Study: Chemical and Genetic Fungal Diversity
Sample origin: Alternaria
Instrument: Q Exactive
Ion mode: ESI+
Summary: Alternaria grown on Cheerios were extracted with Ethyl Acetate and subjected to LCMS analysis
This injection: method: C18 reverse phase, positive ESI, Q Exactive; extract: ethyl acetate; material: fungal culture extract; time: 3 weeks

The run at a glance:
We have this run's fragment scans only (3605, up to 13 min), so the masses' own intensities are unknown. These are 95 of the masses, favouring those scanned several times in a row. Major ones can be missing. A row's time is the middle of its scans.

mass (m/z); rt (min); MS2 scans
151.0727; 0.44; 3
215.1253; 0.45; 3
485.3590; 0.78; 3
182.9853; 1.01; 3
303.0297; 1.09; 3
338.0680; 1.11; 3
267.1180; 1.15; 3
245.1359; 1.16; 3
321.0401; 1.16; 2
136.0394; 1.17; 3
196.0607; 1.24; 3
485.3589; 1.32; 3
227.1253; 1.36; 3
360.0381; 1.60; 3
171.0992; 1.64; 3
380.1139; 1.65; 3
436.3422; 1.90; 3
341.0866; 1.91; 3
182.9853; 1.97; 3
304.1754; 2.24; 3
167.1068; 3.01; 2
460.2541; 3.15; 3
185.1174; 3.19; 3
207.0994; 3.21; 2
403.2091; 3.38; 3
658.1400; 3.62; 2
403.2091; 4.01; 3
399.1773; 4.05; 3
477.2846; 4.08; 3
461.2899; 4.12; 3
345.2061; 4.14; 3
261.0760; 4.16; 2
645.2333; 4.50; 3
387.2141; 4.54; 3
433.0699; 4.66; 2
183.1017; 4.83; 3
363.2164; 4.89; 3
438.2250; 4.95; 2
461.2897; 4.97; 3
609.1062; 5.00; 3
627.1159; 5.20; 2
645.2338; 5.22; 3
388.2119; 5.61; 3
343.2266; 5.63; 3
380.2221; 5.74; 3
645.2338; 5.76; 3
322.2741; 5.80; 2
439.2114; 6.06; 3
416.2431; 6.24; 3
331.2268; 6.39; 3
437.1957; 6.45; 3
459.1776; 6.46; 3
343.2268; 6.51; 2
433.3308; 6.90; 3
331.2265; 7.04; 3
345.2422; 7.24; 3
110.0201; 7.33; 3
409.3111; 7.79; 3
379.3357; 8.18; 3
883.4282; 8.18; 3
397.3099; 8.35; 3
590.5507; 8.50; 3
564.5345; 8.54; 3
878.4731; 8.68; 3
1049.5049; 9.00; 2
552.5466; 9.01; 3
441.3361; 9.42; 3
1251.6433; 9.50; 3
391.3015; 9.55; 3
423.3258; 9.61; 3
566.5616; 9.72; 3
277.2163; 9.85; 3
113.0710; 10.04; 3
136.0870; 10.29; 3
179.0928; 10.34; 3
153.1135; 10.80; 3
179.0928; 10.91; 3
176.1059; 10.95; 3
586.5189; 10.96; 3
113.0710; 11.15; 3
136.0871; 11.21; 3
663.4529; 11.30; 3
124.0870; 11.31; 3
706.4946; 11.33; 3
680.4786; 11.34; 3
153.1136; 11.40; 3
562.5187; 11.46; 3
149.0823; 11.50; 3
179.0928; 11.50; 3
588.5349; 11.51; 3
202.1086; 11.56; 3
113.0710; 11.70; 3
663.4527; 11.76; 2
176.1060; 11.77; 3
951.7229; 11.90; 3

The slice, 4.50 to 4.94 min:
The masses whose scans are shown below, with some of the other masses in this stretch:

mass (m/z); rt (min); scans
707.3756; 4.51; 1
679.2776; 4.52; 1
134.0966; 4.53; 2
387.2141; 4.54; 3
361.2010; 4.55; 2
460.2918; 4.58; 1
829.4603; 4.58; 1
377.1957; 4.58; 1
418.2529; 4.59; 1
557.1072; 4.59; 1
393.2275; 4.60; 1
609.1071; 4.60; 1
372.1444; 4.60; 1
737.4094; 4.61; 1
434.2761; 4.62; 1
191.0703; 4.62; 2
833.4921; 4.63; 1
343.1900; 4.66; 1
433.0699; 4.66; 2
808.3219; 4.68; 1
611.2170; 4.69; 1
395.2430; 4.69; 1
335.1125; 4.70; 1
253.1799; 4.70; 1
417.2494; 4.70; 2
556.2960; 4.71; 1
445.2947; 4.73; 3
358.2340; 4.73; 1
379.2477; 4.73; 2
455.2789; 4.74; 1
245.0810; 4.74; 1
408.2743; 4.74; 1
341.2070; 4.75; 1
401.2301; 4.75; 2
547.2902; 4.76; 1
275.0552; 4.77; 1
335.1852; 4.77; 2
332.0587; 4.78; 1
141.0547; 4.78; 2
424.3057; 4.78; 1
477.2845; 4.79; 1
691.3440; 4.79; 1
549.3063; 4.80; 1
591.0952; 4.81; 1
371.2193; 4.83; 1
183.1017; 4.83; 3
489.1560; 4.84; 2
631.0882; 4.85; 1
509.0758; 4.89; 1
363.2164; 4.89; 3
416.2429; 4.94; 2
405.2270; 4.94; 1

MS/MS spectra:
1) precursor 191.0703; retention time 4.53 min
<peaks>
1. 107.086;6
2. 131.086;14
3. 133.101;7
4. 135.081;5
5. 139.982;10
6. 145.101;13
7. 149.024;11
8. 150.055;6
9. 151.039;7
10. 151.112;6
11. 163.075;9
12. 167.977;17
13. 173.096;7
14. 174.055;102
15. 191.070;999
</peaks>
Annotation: Tentative composition C11H11O3+. This scan alone may not settle the call.

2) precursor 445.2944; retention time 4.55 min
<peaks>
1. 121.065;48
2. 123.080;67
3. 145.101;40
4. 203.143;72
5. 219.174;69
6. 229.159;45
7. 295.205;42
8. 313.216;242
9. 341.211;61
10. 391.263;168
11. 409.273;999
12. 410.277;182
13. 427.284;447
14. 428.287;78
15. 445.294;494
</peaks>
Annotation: The ion is C27H41O5+.
Peaks:
m/z 121.065 C8H9O+
m/z 123.080 C8H11O+
m/z 145.101 C11H13+
m/z 203.143 C14H19O+
m/z 219.174 C15H23O+
m/z 229.159 C16H21O+
m/z 295.205 C21H27O+ loss of C6H14O4
m/z 313.216 C21H29O2+ loss of C6H12O3
m/z 341.211 C22H29O3+ loss of C5H12O2
m/z 391.263 C27H35O2+ loss of 3 H2O
m/z 409.273 C27H37O3+ loss of 2 H2O
m/z 427.284 C27H39O4+ loss of H2O
m/z 445.294 precursor

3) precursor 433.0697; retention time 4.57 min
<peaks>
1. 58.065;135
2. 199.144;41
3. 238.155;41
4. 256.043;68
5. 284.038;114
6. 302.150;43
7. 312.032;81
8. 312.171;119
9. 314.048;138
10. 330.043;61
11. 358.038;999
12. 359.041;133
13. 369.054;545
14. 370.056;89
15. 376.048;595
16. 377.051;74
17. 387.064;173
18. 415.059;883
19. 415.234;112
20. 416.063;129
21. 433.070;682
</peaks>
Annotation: Ion C19H17N2O8S+, likely [M+H]+ of C19H16N2O8S; structure open. This scan alone may not settle the call.
Peaks:
m/z 58.065 C3H8N+
m/z 256.043 C14H10NO2S+ loss of C5H7NO6
m/z 284.038 C15H10NO3S+ loss of C4H7NO5
m/z 312.032 C16H10NO4S+ loss of C3H7NO4
m/z 314.048 C16H12NO4S+ loss of C3H5NO4
m/z 330.043 C16H12NO5S+ loss of C3H5NO3
m/z 358.038 C17H12NO6S+ loss of C2H5NO2
m/z 369.054 C18H13N2O5S+ loss of CH2O2 + H2O
m/z 376.048 C17H14NO7S+ loss of C2H3NO
m/z 387.064 C18H15N2O6S+ loss of CH2O2
m/z 415.059 C19H15N2O7S+ loss of H2O
m/z 433.070 precursor

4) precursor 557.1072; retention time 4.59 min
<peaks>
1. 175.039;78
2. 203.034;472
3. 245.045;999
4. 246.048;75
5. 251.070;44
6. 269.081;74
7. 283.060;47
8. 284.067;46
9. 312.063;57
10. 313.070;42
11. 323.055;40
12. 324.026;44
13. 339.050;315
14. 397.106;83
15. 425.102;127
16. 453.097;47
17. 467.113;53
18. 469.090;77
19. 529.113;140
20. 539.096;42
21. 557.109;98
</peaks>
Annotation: Ion C30H21O11+, likely [M+H]+ of C30H20O11; structure open.
Peaks:
m/z 175.039 C10H7O3+
m/z 203.034 C11H7O4+
m/z 245.045 C13H9O5+
m/z 251.070 C16H11O3+
m/z 269.081 C16H13O4+
m/z 283.060 C16H11O5+
m/z 313.070 C17H13O6+
m/z 323.055 C18H11O6+
m/z 339.050 C18H11O7+
m/z 397.106 C25H17O5+ loss of C5H4O6
m/z 425.102 C26H17O6+ loss of C4H4O5
m/z 453.097 C27H17O7+ loss of C3H4O4
m/z 467.113 C28H19O7+ loss of C2H2O4
m/z 529.113 C29H21O10+ loss of CO
m/z 539.096 C30H19O10+ loss of H2O
m/z 557.109 precursor

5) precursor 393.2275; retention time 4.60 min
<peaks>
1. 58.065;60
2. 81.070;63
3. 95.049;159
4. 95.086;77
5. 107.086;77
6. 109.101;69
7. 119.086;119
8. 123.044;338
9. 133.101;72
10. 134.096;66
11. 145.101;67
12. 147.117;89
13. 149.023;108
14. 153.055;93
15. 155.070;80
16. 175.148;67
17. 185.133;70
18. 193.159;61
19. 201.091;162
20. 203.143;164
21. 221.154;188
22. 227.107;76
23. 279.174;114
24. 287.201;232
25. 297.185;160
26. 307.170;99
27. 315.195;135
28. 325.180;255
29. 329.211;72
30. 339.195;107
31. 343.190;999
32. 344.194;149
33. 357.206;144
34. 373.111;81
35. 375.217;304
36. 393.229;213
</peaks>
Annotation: The ion is C22H33O6+.
Peaks:
m/z 81.070 C6H9+
m/z 95.049 C6H7O+
m/z 95.086 C7H11+
m/z 107.086 C8H11+
m/z 109.101 C8H13+
m/z 119.086 C9H11+
m/z 123.044 C7H7O2+
m/z 133.101 C10H13+
m/z 145.101 C11H13+
m/z 147.117 C11H15+
m/z 149.023 C8H5O3+
m/z 153.055 C8H9O3+
m/z 155.070 C8H11O3+
m/z 175.148 C13H19+
m/z 185.133 C14H17+
m/z 193.159 C13H21O+
m/z 201.091 C13H13O2+ loss of C9H20O4
m/z 203.143 C14H19O+ loss of C8H14O5
m/z 221.154 C14H21O2+ loss of C8H12O4
m/z 279.174 C20H23O+
m/z 287.201 C19H27O2+ loss of C3H6O4
m/z 297.185 C20H25O2+
m/z 307.170 C21H23O2+
m/z 315.195 C20H27O3+ loss of C2H6O3
m/z 325.180 C21H25O3+
m/z 329.211 C21H29O3+ loss of CH2O2 + H2O
m/z 339.195 C22H27O3+ loss of 3 H2O
m/z 343.190 C21H27O4+
m/z 357.206 C22H29O4+ loss of 2 H2O
m/z 375.217 C22H31O5+ loss of H2O
m/z 393.229 precursor

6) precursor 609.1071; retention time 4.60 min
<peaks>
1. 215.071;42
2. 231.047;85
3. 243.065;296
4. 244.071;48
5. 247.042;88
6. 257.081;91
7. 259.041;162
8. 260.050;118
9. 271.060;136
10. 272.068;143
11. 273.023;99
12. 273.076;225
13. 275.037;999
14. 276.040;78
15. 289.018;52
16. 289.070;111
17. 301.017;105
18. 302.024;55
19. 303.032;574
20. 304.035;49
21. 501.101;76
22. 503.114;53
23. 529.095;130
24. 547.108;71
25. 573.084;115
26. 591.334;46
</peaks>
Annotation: Tentative composition C30H25O12S+. This scan alone may not settle the call.
Peaks:
m/z 215.071 C13H11O3+
m/z 231.047 C13H11O2S+
m/z 243.065 C14H11O4+
m/z 247.042 C13H11O3S+
m/z 257.081 C15H13O4+
m/z 259.041 C14H11O3S+
m/z 260.050 C14H12O3S+•
m/z 271.060 C15H11O5+
m/z 272.068 C15H12O5+•
m/z 273.076 C15H13O5+
m/z 275.037 C14H11O4S+
m/z 289.070 C15H13O6+
m/z 301.017 C15H9O5S+
m/z 303.032 C15H11O5S+
m/z 501.101 C28H21O7S+ loss of C2H4O5
m/z 529.095 C29H21O8S+ loss of CH4O4
m/z 547.108 C29H23O9S+ loss of CH2O3
m/z 573.084 C30H21O10S+ loss of 2 H2O

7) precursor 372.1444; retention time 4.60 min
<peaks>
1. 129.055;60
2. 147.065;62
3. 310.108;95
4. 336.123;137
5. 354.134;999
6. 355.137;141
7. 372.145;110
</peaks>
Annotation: Ion C20H22NO6+, likely [M+H]+ of C20H21NO6; structure open.
Peaks:
m/z 129.055 C6H9O3+
m/z 147.065 C6H11O4+
m/z 310.108 C18H16NO4+ loss of C2H6O2
m/z 336.123 C20H18NO4+ loss of 2 H2O
m/z 354.134 C20H20NO5+ loss of H2O
m/z 372.145 precursor

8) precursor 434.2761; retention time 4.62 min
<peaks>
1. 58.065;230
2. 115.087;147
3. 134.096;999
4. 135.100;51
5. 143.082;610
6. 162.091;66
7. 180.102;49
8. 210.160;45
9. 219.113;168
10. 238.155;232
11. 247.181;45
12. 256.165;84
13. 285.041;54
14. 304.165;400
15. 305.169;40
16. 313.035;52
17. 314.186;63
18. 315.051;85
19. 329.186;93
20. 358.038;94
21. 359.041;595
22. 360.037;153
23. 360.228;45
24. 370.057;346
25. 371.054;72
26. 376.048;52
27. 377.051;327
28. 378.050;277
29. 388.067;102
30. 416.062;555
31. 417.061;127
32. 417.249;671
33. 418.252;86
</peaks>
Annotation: Ion C22H36N5O4+, likely [M+NH4]+ of C22H32N4O4; structure open.
Peaks:
m/z 58.065 C3H8N+
m/z 115.087 C5H11N2O+
m/z 134.096 C9H12N+
m/z 143.082 C6H11N2O2+
m/z 162.091 C10H12NO+
m/z 180.102 C10H14NO2+
m/z 210.160 C11H20N3O+
m/z 219.113 C12H15N2O2+
m/z 238.155 C12H20N3O2+ loss of C10H16N2O2
m/z 247.181 C15H23N2O+ loss of C7H13N3O3
m/z 256.165 C12H22N3O3+ loss of C10H14N2O
m/z 304.165 C16H22N3O3+ loss of C6H14N2O
m/z 314.186 C18H24N3O2+ loss of C4H12N2O2
m/z 329.186 C19H25N2O3+ loss of C3H11N3O
m/z 360.228 C20H30N3O3+ loss of C2H6N2O
m/z 417.249 C22H33N4O4+ loss of NH3

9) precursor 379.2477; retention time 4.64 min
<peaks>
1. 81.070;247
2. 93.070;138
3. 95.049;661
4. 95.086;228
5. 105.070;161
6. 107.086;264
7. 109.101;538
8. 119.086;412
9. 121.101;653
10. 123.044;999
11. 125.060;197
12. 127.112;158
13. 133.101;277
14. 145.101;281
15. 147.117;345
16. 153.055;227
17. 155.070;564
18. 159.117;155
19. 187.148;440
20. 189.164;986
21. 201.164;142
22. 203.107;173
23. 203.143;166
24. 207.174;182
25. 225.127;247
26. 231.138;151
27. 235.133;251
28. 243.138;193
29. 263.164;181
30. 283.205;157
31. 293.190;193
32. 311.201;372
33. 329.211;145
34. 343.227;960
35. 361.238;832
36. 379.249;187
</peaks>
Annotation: The ion is C22H35O5+.
Peaks:
m/z 81.070 C6H9+
m/z 93.070 C7H9+
m/z 95.049 C6H7O+
m/z 95.086 C7H11+
m/z 105.070 C8H9+
m/z 107.086 C8H11+
m/z 109.101 C8H13+
m/z 119.086 C9H11+
m/z 121.101 C9H13+
m/z 123.044 C7H7O2+
m/z 125.060 C7H9O2+
m/z 127.112 C8H15O+
m/z 133.101 C10H13+
m/z 145.101 C11H13+
m/z 147.117 C11H15+
m/z 153.055 C8H9O3+
m/z 155.070 C8H11O3+
m/z 159.117 C12H15+
m/z 187.148 C14H19+ loss of C8H16O5
m/z 189.164 C14H21+ loss of C8H14O5
m/z 201.164 C15H21+ loss of C7H14O5
m/z 203.107 C13H15O2+ loss of C9H20O3
m/z 203.143 C14H19O+ loss of C8H16O4
m/z 207.174 C14H23O+ loss of C8H12O4
m/z 231.138 C15H19O2+ loss of C7H16O3
m/z 235.133 C14H19O3+ loss of C8H16O2
m/z 263.164 C16H23O3+ loss of C6H12O2
m/z 283.205 C20H27O+
m/z 293.190 C21H25O+
m/z 311.201 C21H27O2+
m/z 329.211 C21H29O3+
m/z 343.227 C22H31O3+ loss of 2 H2O
m/z 361.238 C22H33O4+ loss of H2O
m/z 379.249 precursor

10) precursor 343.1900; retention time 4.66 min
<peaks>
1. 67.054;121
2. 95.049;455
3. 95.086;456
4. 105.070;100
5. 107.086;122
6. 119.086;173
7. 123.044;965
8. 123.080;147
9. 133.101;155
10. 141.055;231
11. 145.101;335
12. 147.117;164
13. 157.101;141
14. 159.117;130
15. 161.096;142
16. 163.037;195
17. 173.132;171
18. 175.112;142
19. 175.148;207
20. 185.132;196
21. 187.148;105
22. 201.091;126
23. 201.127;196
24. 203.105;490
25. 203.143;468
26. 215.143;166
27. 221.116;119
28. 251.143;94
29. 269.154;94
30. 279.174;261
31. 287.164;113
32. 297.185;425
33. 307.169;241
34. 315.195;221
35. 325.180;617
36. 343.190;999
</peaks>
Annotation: The ion is C21H27O4+.
Peaks:
m/z 67.054 C5H7+
m/z 95.049 C6H7O+
m/z 95.086 C7H11+
m/z 105.070 C8H9+
m/z 107.086 C8H11+
m/z 119.086 C9H11+
m/z 123.044 C7H7O2+
m/z 123.080 C8H11O+
m/z 133.101 C10H13+
m/z 141.055 C7H9O3+
m/z 145.101 C11H13+ loss of C10H14O4
m/z 147.117 C11H15+ loss of C10H12O4
m/z 157.101 C12H13+ loss of C9H14O4
m/z 159.117 C12H15+ loss of C9H12O4
m/z 161.096 C11H13O+ loss of C10H14O3
m/z 173.132 C13H17+ loss of C8H10O4
m/z 175.112 C12H15O+ loss of C9H12O3
m/z 175.148 C13H19+ loss of C8H8O4
m/z 185.132 C14H17+ loss of C7H10O4
m/z 187.148 C14H19+ loss of C7H8O4
m/z 201.091 C13H13O2+ loss of C8H14O2
m/z 201.127 C14H17O+ loss of C7H10O3
m/z 203.143 C14H19O+ loss of C7H8O3
m/z 215.143 C15H19O+ loss of C6H8O3
m/z 251.143 C18H19O+ loss of C3H8O3
m/z 269.154 C18H21O2+ loss of C3H6O2
m/z 279.174 C20H23O+ loss of CH2O2 + H2O
m/z 287.164 C18H23O3+ loss of C3H4O
m/z 297.185 C20H25O2+ loss of CH2O2
m/z 307.169 C21H23O2+ loss of 2 H2O
m/z 315.195 C20H27O3+ loss of CO
m/z 325.180 C21H25O3+ loss of H2O
m/z 343.190 precursor

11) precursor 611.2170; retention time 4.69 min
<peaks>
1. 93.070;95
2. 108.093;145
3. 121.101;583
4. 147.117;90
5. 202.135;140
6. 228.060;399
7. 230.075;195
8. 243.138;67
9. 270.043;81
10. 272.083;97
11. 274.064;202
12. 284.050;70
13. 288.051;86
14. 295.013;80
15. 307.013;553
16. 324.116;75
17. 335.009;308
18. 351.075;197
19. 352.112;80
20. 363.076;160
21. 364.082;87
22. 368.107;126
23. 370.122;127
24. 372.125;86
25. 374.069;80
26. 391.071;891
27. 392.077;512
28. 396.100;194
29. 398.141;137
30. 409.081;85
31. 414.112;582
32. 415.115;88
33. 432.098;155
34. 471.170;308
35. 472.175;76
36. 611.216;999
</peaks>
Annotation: By mass alone: 147.117 C11H15+, 121.101 C9H13+, 93.070 C7H9+. Formula candidates: C30H35N4O8S+ 0.20.

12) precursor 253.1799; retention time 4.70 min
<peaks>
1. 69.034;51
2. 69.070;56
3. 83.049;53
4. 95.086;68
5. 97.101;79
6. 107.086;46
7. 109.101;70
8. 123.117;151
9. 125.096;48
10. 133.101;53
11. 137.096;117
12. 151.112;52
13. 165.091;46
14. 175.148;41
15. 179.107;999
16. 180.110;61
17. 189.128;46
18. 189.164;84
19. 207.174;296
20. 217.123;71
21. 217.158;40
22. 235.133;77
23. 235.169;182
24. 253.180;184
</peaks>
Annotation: Ion C15H25O3+, likely [M+H]+ of C15H24O3; structure open.
Peaks:
m/z 69.034 C4H5O+ loss of C11H20O2
m/z 69.070 C5H9+ loss of C10H16O3
m/z 83.049 C5H7O+ loss of C10H18O2
m/z 95.086 C7H11+ loss of C8H14O3
m/z 97.101 C7H13+ loss of C8H12O3
m/z 107.086 C8H11+ loss of C7H14O3
m/z 109.101 C8H13+ loss of C7H12O3
m/z 123.117 C9H15+ loss of C6H10O3
m/z 125.096 C8H13O+ loss of C7H12O2
m/z 133.101 C10H13+ loss of C5H12O3
m/z 137.096 C9H13O+ loss of C6H12O2
m/z 151.112 C10H15O+ loss of C5H10O2
m/z 165.091 C10H13O2+ loss of C5H12O
m/z 175.148 C13H19+ loss of C2H6O3
m/z 179.107 C11H15O2+ loss of C4H10O
m/z 189.128 C13H17O+
m/z 189.164 C14H21+ loss of CH2O2 + H2O
m/z 207.174 C14H23O+ loss of CH2O2
m/z 217.158 C15H21O+ loss of 2 H2O
m/z 235.169 C15H23O2+ loss of H2O
m/z 253.180 precursor

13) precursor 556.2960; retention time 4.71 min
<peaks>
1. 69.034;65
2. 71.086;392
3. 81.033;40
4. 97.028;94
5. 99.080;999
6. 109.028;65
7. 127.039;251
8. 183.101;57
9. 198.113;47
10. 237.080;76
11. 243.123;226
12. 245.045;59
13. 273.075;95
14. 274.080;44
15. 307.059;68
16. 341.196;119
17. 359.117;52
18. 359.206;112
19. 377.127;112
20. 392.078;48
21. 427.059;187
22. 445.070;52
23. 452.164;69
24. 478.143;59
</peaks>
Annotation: Ion C24H46NO13+, likely [M+NH4]+ of C24H42O13; structure open.
Peaks:
m/z 69.034 C4H5O+
m/z 71.086 C5H11+
m/z 81.033 C5H5O+
m/z 97.028 C5H5O2+
m/z 99.080 C6H11O+
m/z 109.028 C6H5O2+
m/z 127.039 C6H7O3+
m/z 183.101 C10H15O3+
m/z 198.113 C10H16NO3+
m/z 243.123 C12H19O5+
m/z 245.045 C13H9O5+
m/z 273.075 C15H13O5+
m/z 359.117 C12H23O12+ loss of C12H23NO
m/z 359.206 C18H31O7+ loss of C6H15NO6
Ranked candidates for C24H42O13 [M+NH4]+:
CCC(C)CC(=O)OC1C(CO)OC(OC2(CO)OC(CO)C(O)C2O)C(OC(=O)CC(C)CC)C1O (0.08)
CCCCCC(=O)OC1C(O)OC(COC2OC(CO)C(OC(=O)CCCCC)C(O)C2O)C(O)C1O (0.04)
CCCCCC(=O)OCC1OC(OC2OC(COC(=O)CCCCC)C(O)C(O)C2O)C(O)C(O)C1O (0.04)
CCCCCC(=O)OC1C(O)C(O)OC(COC2OC(CO)C(O)C(OC(=O)CCCCC)C2O)C1O (0.03)
not listed (0.81)

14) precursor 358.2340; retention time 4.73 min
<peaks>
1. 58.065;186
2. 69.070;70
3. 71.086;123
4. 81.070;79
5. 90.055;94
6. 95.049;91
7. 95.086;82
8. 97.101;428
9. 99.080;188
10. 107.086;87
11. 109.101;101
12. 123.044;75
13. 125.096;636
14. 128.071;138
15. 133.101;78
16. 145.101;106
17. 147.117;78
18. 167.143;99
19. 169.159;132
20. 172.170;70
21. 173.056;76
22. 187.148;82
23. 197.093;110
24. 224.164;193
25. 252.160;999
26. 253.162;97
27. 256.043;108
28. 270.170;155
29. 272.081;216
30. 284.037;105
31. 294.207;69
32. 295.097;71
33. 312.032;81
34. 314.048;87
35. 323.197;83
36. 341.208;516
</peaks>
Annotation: Tentative composition C17H32N3O5+. This scan alone may not settle the call.
Peaks:
m/z 58.065 C3H8N+
m/z 69.070 C5H9+
m/z 71.086 C5H11+
m/z 81.070 C6H9+
m/z 90.055 C3H8NO2+
m/z 95.049 C6H7O+
m/z 95.086 C7H11+
m/z 97.101 C7H13+
m/z 99.080 C6H11O+
m/z 107.086 C8H11+
m/z 109.101 C8H13+
m/z 123.044 C7H7O2+
m/z 125.096 C8H13O+
m/z 128.071 C6H10NO2+
m/z 133.101 C10H13+
m/z 145.101 C11H13+
m/z 147.117 C11H15+
m/z 167.143 C11H19O+ loss of C6H13N3O4
m/z 169.159 C11H21O+ loss of C6H11N3O4
m/z 172.170 C10H22NO+ loss of C7H10N2O4
m/z 173.056 C6H9N2O4+ loss of C11H23NO
m/z 187.148 C14H19+
m/z 197.093 C9H13N2O3+ loss of C8H19NO2
m/z 224.164 C13H22NO2+ loss of C4H10N2O3
m/z 252.160 C14H22NO3+ loss of C3H10N2O2
m/z 270.170 C14H24NO4+ loss of C3H8N2O
m/z 323.197 C17H27N2O4+ loss of H2O + NH3
m/z 341.208 C17H29N2O5+ loss of NH3

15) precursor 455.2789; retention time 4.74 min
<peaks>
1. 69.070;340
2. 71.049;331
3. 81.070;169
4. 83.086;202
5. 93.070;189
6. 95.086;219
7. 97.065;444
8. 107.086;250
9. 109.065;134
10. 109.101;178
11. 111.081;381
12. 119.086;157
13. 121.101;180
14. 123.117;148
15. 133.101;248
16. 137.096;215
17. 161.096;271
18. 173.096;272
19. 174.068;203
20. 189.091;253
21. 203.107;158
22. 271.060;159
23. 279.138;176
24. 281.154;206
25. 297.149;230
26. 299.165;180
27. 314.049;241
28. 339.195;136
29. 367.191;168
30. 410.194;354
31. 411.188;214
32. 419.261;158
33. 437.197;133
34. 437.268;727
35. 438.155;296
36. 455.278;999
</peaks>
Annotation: The ion is C28H39O5+.
Peaks:
m/z 69.070 C5H9+
m/z 71.049 C4H7O+
m/z 81.070 C6H9+
m/z 83.086 C6H11+
m/z 93.070 C7H9+
m/z 95.086 C7H11+
m/z 97.065 C6H9O+
m/z 107.086 C8H11+
m/z 109.065 C7H9O+
m/z 109.101 C8H13+
m/z 111.081 C7H11O+
m/z 119.086 C9H11+
m/z 121.101 C9H13+
m/z 123.117 C9H15+
m/z 133.101 C10H13+
m/z 137.096 C9H13O+
m/z 161.096 C11H13O+
m/z 173.096 C12H13O+
m/z 174.068 C11H10O2+•
m/z 189.091 C12H13O2+
m/z 203.107 C13H15O2+
m/z 271.060 C15H11O5+ loss of C13H28
m/z 279.138 C19H19O2+ loss of C9H20O3
m/z 281.154 C19H21O2+ loss of C9H18O3
m/z 297.149 C19H21O3+ loss of C9H18O2
m/z 299.165 C19H23O3+ loss of C9H16O2
m/z 339.195 C22H27O3+ loss of C6H12O2
m/z 367.191 C23H27O4+ loss of C5H12O
m/z 437.268 C28H37O4+ loss of H2O
m/z 455.278 precursor

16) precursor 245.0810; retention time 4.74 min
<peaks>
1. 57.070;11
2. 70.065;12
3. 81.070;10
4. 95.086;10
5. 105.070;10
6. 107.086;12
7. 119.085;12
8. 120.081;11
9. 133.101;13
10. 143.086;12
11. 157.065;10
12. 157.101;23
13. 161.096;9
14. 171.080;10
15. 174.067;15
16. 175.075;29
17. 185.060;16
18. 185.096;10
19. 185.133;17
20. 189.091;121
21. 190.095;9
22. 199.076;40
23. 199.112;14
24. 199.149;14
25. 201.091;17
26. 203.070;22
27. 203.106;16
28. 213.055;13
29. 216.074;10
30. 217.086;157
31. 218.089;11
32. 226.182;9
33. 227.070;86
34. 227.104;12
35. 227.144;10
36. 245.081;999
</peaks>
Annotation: Ion C14H13O4+, likely [M+H]+ of C14H12O4; structure open.
Peaks:
m/z 81.070 C6H9+ loss of C8H4O4
m/z 105.070 C8H9+ loss of C6H4O4
m/z 143.086 C11H11+ loss of C3H2O4
m/z 157.065 C11H9O+ loss of C3H4O3
m/z 157.101 C12H13+ loss of C2O4
m/z 161.096 C11H13O+ loss of C3O3
m/z 171.080 C12H11O+ loss of C2H2O3
m/z 175.075 C11H11O2+ loss of C3H2O2
m/z 185.060 C12H9O2+ loss of C2H4O2
m/z 189.091 C12H13O2+ loss of C2O2
m/z 199.076 C13H11O2+ loss of CH2O2
m/z 201.091 C13H13O2+ loss of CO2
m/z 203.070 C12H11O3+ loss of C2H2O
m/z 213.055 C13H9O3+ loss of CH4O
m/z 217.086 C13H13O3+ loss of CO
m/z 227.070 C14H11O3+ loss of H2O
m/z 245.081 precursor

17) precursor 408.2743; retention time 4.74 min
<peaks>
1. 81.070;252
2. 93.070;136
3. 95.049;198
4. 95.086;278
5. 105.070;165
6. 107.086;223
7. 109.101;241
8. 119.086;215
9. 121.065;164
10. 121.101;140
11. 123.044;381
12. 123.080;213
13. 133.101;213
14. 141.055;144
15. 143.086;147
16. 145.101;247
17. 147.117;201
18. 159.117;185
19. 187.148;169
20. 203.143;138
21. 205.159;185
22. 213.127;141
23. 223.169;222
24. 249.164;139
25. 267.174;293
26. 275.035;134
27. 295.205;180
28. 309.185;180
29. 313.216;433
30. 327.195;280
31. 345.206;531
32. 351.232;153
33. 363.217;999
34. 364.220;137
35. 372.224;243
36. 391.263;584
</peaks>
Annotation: Ion C23H38NO5+, likely [M+NH4]+ of C23H34O5; structure open.
Peaks:
m/z 81.070 C6H9+
m/z 93.070 C7H9+
m/z 95.049 C6H7O+
m/z 95.086 C7H11+
m/z 105.070 C8H9+
m/z 107.086 C8H11+
m/z 109.101 C8H13+
m/z 119.086 C9H11+
m/z 121.065 C8H9O+
m/z 121.101 C9H13+
m/z 123.044 C7H7O2+
m/z 123.080 C8H11O+
m/z 133.101 C10H13+
m/z 141.055 C7H9O3+
m/z 143.086 C11H11+
m/z 145.101 C11H13+
m/z 147.117 C11H15+
m/z 159.117 C12H15+
m/z 187.148 C14H19+
m/z 203.143 C14H19O+
m/z 205.159 C14H21O+
m/z 213.127 C15H17O+
m/z 223.169 C14H23O2+ loss of C9H15NO3
m/z 295.205 C21H27O+
m/z 309.185 C21H25O2+
m/z 313.216 C21H29O2+
m/z 327.195 C21H27O3+
m/z 345.206 C21H29O4+
m/z 363.217 C21H31O5+ loss of C2H7N

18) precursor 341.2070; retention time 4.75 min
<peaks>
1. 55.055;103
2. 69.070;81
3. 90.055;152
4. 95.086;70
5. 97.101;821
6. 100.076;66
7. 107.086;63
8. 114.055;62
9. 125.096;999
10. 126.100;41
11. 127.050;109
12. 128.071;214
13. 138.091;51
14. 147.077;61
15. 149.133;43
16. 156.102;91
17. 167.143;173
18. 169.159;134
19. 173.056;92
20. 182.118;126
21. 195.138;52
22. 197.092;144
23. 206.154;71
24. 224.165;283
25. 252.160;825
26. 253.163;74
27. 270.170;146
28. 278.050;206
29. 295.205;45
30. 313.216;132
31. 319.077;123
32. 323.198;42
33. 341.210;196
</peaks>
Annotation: Tentative composition C17H29N2O5+.
Peaks:
m/z 55.055 C4H7+
m/z 69.070 C5H9+
m/z 90.055 C3H8NO2+
m/z 95.086 C7H11+
m/z 97.101 C7H13+
m/z 100.076 C5H10NO+
m/z 107.086 C8H11+
m/z 114.055 C5H8NO2+
m/z 125.096 C8H13O+
m/z 127.050 C5H7N2O2+
m/z 128.071 C6H10NO2+
m/z 138.091 C8H12NO+
m/z 147.077 C5H11N2O3+ loss of C12H18O2
m/z 149.133 C11H17+ loss of C6H12N2O5
m/z 156.102 C8H14NO2+ loss of C9H15NO3
m/z 167.143 C11H19O+ loss of C6H10N2O4
m/z 169.159 C11H21O+ loss of C6H8N2O4
m/z 173.056 C6H9N2O4+ loss of C11H20O
m/z 182.118 C10H16NO2+ loss of C7H13NO3
m/z 195.138 C12H19O2+ loss of C5H10N2O3
m/z 197.092 C9H13N2O3+ loss of C8H16O2
m/z 206.154 C13H20NO+ loss of C4H9NO4
m/z 224.165 C13H22NO2+ loss of C4H7NO3
m/z 252.160 C14H22NO3+ loss of C3H7NO2
m/z 270.170 C14H24NO4+ loss of C3H5NO
m/z 341.210 precursor

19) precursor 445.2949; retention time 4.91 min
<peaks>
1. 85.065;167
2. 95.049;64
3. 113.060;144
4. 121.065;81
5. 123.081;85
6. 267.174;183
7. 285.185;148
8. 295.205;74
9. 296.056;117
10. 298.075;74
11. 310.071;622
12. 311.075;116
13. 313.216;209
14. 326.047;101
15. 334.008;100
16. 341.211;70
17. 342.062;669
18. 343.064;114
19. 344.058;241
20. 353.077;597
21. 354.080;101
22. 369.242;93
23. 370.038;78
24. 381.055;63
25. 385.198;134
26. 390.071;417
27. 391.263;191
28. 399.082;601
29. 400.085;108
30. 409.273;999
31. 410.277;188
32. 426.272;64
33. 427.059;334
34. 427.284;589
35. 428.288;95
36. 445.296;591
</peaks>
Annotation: Ion C27H41O5+, likely [M+H]+ of C27H40O5; structure open. Much of the strong signal is not assigned to this ion.

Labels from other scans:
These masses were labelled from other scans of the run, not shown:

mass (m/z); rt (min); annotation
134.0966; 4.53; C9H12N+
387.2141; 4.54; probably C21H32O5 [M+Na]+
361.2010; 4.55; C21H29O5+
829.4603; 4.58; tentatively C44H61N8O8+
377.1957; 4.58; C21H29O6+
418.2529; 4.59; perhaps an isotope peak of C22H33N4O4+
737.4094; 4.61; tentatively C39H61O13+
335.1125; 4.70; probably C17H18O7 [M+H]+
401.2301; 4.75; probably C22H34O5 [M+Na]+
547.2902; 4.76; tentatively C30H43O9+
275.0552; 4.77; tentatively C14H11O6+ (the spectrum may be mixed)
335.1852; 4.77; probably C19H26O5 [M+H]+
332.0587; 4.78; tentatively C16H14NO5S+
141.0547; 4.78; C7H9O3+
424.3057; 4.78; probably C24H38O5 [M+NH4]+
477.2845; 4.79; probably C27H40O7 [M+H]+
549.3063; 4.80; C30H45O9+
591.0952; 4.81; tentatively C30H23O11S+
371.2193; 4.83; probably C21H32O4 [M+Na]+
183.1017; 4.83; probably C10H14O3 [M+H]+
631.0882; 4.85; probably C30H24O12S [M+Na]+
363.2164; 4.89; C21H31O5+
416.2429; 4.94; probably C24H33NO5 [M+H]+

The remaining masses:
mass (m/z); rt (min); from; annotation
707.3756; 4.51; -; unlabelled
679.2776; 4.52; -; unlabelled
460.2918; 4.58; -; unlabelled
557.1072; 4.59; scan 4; probably C30H20O11 [M+H]+
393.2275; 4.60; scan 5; C22H33O6+
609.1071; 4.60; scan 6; tentatively C30H25O12S+
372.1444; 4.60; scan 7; probably C20H21NO6 [M+H]+
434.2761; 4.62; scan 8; probably C22H32N4O4 [M+NH4]+
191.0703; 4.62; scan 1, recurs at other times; tentatively C11H11O3+ (perhaps background, or a peak's tail)
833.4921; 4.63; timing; probably [2M+H]+ of the molecule that gives 434.2761 (C22H32N4O4)
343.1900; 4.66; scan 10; C21H27O4+
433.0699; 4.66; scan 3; probably C19H16N2O8S [M+H]+
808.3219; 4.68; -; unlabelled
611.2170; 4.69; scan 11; unlabelled
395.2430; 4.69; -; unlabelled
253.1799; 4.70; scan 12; probably C15H24O3 [M+H]+
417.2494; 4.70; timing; probably [M+H]+ of the molecule that gives 434.2761 (C22H32N4O4)
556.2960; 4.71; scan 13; probably C24H42O13 [M+NH4]+
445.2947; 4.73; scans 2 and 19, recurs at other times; probably C27H40O5 [M+H]+ (the spectrum may be mixed) (perhaps background, or a peak's tail)
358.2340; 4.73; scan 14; tentatively C17H32N3O5+
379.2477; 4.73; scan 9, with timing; probably [M+H]+ of the molecule that gives 401.2301 (C22H34O5)
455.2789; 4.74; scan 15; C28H39O5+
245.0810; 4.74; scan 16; probably C14H12O4 [M+H]+
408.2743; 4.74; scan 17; probably C23H34O5 [M+NH4]+
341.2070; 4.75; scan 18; tentatively C17H29N2O5+
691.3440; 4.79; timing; probably [2M+Na]+ of the molecule that gives 335.1852 (C19H26O5)
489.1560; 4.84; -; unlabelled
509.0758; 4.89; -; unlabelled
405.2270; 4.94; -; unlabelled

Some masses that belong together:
- At 4.62 min, 3 masses probably come from one molecule, C22H32N4O4: 434.2761 [M+NH4]+, 417.2494 [M+H]+ and 833.4921 [2M+H]+.
- At 4.75 min, 2 masses probably come from one molecule, C22H34O5: 401.2301 [M+Na]+ and 379.2477 [M+H]+.
- At 4.77 min, 2 masses probably come from one molecule, C19H26O5: 335.1852 [M+H]+ and 691.3440 [2M+Na]+.